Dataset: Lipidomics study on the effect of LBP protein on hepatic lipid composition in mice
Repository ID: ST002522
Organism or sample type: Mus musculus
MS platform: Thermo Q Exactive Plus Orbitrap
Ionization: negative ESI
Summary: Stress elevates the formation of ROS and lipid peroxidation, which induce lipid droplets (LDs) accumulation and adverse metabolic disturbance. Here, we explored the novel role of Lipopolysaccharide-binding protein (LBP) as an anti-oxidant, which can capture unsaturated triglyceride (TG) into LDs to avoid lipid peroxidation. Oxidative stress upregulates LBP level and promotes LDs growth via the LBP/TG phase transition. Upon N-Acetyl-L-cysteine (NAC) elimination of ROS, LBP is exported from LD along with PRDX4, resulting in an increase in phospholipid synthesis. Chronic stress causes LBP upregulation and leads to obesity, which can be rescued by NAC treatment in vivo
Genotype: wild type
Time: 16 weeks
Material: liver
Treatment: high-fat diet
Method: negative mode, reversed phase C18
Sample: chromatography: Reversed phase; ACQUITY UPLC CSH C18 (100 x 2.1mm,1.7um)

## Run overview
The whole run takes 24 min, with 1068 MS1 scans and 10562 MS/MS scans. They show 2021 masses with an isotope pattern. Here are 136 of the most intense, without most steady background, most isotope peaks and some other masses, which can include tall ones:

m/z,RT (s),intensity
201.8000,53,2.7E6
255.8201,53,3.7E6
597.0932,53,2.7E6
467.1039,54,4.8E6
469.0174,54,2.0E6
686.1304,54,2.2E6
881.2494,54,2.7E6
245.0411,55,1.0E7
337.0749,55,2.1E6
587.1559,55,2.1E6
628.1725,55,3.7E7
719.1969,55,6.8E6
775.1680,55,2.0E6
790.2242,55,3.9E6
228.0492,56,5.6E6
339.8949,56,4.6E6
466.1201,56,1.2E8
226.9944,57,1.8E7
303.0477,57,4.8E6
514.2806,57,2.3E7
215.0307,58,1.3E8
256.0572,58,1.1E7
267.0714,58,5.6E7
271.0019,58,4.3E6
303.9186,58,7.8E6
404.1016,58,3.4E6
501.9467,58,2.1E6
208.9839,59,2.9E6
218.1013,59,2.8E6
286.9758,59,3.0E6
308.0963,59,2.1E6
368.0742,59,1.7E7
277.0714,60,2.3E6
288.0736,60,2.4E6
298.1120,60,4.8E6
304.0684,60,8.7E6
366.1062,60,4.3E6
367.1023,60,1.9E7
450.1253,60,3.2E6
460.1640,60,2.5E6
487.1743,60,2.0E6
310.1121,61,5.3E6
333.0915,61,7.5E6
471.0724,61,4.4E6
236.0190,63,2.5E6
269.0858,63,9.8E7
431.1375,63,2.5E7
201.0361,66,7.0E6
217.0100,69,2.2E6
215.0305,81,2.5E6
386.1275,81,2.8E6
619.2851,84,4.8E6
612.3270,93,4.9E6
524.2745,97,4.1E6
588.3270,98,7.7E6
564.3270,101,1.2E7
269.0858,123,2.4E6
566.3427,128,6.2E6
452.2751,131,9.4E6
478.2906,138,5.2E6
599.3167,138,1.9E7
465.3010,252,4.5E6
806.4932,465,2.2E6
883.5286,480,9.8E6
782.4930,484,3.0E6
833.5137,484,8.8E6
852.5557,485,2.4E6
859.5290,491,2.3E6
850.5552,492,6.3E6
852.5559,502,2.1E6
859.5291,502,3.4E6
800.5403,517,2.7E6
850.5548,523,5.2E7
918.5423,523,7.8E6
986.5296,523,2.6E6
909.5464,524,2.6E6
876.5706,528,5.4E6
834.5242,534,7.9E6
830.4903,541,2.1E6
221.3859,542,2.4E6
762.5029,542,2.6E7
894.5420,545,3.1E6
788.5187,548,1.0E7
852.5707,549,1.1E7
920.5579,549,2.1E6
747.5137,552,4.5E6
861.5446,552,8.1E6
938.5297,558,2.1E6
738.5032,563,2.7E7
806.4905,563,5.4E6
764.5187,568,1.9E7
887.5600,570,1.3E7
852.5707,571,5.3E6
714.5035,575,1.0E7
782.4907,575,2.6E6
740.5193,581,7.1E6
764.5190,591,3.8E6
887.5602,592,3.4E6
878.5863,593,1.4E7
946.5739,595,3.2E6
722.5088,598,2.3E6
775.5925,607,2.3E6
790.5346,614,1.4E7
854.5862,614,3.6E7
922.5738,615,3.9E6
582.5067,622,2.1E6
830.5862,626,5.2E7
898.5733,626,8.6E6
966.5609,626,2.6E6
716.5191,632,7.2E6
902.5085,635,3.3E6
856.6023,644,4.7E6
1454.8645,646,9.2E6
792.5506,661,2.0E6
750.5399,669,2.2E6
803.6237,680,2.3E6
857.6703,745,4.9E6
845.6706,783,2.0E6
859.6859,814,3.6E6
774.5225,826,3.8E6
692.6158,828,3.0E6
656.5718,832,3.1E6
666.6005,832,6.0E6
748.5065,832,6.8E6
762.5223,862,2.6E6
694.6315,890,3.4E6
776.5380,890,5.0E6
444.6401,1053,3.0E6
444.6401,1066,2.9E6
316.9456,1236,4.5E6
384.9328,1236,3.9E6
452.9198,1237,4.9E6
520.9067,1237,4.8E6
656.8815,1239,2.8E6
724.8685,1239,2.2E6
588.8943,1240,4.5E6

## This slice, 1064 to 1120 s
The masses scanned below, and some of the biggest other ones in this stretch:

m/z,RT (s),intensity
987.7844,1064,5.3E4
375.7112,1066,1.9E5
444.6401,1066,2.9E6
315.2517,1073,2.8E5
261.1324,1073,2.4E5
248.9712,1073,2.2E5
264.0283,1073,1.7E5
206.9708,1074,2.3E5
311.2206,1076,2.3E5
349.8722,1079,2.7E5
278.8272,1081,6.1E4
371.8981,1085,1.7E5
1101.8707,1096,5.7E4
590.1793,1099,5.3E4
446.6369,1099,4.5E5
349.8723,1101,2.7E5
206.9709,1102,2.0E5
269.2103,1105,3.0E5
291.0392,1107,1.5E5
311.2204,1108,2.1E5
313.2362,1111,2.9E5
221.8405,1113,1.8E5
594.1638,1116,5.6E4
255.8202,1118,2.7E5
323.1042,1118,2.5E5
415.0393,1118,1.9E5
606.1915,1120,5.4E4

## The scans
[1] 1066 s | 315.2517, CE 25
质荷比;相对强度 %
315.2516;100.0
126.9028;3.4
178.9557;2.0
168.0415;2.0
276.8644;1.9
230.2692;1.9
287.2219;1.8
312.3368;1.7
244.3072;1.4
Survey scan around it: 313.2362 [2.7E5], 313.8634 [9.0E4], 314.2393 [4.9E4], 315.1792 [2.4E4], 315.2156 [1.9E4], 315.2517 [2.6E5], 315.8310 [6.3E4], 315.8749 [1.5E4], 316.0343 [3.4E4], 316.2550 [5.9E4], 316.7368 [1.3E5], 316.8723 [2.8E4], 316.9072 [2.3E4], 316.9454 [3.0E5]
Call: Ion formula probably C18H35O4-.

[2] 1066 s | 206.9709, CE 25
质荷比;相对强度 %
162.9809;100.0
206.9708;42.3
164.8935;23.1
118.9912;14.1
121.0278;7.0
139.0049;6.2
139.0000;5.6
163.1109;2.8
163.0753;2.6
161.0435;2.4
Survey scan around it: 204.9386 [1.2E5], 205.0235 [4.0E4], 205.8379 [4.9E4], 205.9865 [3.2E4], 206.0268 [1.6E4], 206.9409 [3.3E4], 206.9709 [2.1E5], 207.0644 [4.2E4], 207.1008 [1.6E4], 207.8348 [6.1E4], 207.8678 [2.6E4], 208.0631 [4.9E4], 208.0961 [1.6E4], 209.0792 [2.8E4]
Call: Likely inorganic or metal-containing ion.

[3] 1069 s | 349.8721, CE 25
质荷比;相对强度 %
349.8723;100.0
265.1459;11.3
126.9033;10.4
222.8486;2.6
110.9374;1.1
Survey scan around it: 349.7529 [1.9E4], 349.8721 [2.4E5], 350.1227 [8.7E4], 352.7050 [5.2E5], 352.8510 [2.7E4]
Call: Likely inorganic or metal-containing ion.

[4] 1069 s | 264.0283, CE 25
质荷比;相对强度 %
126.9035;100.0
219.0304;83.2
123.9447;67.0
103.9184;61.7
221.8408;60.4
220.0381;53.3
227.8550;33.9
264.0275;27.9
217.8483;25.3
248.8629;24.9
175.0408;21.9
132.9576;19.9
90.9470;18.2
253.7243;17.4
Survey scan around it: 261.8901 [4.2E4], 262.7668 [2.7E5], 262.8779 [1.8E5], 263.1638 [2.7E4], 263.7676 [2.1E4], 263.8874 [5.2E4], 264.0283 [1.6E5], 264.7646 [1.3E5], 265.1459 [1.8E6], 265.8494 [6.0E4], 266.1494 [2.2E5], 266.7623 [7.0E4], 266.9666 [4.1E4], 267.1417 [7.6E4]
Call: Likely inorganic or metal-containing ion.

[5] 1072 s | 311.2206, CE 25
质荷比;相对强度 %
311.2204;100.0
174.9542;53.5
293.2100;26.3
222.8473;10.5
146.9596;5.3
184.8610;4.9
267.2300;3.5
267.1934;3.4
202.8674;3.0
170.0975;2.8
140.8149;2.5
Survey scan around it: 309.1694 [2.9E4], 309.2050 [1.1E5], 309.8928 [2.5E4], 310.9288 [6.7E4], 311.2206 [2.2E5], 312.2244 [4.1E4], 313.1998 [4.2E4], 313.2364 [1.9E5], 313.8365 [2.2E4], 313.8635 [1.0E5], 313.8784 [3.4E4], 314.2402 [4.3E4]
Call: Ion formula probably C18H31O4-.

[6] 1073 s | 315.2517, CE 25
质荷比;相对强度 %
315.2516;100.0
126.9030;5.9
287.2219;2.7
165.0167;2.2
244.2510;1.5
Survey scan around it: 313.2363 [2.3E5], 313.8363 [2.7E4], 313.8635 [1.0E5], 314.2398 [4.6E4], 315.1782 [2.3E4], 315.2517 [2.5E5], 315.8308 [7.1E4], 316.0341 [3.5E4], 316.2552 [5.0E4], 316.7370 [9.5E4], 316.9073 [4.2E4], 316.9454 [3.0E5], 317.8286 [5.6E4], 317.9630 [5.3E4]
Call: Ion formula probably C18H35O4-.

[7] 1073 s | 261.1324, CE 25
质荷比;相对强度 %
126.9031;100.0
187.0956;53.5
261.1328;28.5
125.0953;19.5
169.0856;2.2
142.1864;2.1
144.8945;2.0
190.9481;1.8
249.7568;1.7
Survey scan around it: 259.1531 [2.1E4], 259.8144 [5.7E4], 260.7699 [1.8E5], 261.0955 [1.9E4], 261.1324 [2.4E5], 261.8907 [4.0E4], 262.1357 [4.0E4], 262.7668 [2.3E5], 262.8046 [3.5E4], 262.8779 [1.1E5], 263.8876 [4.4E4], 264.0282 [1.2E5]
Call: Ion formula probably C12H21O6-. A better scan would help confirm this.

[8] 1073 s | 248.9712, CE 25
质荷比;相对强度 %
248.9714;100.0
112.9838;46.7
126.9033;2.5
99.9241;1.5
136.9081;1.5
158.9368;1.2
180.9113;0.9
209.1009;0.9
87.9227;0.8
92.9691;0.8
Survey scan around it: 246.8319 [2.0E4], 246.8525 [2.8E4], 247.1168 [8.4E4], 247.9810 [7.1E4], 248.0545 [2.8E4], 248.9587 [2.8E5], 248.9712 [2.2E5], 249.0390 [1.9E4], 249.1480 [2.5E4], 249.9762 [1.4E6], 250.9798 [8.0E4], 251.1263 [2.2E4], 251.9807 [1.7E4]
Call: Likely inorganic or metal-containing ion. The spectrum may be mixed.

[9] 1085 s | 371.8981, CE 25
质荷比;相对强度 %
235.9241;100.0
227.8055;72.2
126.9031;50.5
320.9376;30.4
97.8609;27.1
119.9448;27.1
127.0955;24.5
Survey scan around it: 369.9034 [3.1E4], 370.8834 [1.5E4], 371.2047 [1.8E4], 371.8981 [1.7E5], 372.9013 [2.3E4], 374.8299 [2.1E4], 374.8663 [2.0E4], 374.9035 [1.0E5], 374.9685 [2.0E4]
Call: Likely inorganic or metal-containing ion.

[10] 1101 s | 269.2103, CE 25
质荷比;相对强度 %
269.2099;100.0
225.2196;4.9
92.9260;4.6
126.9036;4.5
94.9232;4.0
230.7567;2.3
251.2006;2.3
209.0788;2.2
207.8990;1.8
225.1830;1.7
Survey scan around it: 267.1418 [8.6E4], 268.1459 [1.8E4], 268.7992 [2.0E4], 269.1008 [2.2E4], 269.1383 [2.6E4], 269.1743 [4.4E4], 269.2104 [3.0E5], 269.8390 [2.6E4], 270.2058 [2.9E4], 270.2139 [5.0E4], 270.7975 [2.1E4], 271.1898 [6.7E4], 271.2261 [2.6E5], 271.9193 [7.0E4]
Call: Ion formula probably C16H29O3-.

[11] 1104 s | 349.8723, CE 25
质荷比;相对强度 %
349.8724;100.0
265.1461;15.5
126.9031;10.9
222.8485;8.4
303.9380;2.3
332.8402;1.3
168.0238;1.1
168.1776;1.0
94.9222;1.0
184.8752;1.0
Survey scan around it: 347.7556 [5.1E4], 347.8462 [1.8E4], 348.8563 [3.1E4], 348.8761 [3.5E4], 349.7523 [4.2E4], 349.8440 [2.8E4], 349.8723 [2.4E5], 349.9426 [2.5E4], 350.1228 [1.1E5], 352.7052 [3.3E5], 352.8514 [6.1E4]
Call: Likely inorganic or metal-containing ion.

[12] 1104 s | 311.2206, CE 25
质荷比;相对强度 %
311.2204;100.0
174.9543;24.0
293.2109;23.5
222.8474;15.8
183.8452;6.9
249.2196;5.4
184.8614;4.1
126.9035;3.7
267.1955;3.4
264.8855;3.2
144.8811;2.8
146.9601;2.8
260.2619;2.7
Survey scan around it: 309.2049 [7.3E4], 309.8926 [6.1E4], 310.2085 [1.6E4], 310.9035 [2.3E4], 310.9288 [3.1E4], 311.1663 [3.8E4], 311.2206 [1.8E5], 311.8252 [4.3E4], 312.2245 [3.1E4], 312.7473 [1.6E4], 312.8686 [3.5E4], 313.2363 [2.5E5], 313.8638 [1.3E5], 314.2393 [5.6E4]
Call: Ion formula probably C18H31O4-.

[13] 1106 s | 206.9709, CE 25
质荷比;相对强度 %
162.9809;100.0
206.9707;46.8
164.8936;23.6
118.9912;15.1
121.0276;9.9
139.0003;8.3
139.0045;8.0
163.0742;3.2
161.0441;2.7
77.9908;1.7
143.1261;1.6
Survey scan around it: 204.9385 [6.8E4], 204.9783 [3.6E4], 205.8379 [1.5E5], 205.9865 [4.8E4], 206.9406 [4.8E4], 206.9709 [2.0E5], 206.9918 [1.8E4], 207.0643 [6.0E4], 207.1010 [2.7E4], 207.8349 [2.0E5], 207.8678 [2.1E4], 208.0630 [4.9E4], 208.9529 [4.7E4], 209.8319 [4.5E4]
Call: Likely inorganic or metal-containing ion.

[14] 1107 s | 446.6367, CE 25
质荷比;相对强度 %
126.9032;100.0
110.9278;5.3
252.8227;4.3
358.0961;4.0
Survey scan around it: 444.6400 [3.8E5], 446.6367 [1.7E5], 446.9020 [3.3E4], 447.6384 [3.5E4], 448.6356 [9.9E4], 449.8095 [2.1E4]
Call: Likely inorganic or metal-containing ion.

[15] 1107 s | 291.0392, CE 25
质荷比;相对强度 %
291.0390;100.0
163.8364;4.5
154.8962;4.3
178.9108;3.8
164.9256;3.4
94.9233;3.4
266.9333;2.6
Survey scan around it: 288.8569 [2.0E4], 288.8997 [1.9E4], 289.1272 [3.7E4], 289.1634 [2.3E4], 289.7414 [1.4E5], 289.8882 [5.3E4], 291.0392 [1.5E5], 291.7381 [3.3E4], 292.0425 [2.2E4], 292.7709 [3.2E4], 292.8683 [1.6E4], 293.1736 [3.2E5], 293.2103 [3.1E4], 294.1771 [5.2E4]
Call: Likely inorganic or metal-containing ion.

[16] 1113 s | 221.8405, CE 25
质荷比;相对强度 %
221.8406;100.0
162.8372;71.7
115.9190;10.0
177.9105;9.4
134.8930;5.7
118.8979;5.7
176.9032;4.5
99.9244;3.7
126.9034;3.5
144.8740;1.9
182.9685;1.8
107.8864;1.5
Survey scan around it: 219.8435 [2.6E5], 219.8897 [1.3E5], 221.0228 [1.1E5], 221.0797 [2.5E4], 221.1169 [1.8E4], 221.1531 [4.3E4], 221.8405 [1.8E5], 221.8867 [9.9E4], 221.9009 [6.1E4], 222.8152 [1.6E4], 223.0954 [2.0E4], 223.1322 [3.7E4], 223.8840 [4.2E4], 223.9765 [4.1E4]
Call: Likely inorganic or metal-containing ion.

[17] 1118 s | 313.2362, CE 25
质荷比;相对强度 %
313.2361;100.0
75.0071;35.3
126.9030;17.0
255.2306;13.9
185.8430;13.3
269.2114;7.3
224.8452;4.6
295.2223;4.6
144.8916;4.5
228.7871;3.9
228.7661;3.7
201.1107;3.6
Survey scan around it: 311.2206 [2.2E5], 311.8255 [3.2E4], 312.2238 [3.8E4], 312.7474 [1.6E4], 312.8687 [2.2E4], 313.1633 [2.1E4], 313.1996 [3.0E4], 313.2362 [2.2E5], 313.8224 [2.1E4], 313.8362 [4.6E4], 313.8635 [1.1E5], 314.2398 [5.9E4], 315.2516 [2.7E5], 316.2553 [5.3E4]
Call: Ion formula probably C18H33O4-. A better scan would help confirm this.

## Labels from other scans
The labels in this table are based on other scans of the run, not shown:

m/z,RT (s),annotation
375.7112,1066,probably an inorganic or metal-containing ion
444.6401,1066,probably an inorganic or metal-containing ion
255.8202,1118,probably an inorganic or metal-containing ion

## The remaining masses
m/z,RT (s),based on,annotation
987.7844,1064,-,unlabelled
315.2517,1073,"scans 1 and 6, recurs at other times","tentatively C18H35O4- (perhaps background, or a peak's tail)"
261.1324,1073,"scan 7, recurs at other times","tentatively C12H21O6- (perhaps background, or a peak's tail)"
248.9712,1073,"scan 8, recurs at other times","probably an inorganic or metal-containing ion (perhaps background, or a peak's tail)"
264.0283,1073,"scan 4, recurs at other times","probably an inorganic or metal-containing ion (perhaps background, or a peak's tail)"
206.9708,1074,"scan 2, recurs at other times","probably an inorganic or metal-containing ion (perhaps background, or a peak's tail)"
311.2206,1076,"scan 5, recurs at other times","tentatively C18H31O4- (perhaps background, or a peak's tail)"
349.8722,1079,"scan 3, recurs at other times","probably an inorganic or metal-containing ion (perhaps background, or a peak's tail)"
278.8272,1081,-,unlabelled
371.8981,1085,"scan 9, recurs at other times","probably an inorganic or metal-containing ion (perhaps background, or a peak's tail)"
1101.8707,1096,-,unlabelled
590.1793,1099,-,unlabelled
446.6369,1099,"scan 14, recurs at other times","probably an inorganic or metal-containing ion (perhaps background, or a peak's tail)"
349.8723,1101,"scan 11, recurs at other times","probably an inorganic or metal-containing ion (perhaps background, or a peak's tail)"
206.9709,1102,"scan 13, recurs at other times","probably an inorganic or metal-containing ion (perhaps background, or a peak's tail)"
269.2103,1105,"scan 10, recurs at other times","tentatively C16H29O3- (perhaps background, or a peak's tail)"
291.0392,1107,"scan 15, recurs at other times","probably an inorganic or metal-containing ion (perhaps background, or a peak's tail)"
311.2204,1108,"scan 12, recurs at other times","tentatively C18H31O4- (perhaps background, or a peak's tail)"
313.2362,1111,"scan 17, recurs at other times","tentatively C18H33O4- (perhaps background, or a peak's tail)"
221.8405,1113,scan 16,probably an inorganic or metal-containing ion
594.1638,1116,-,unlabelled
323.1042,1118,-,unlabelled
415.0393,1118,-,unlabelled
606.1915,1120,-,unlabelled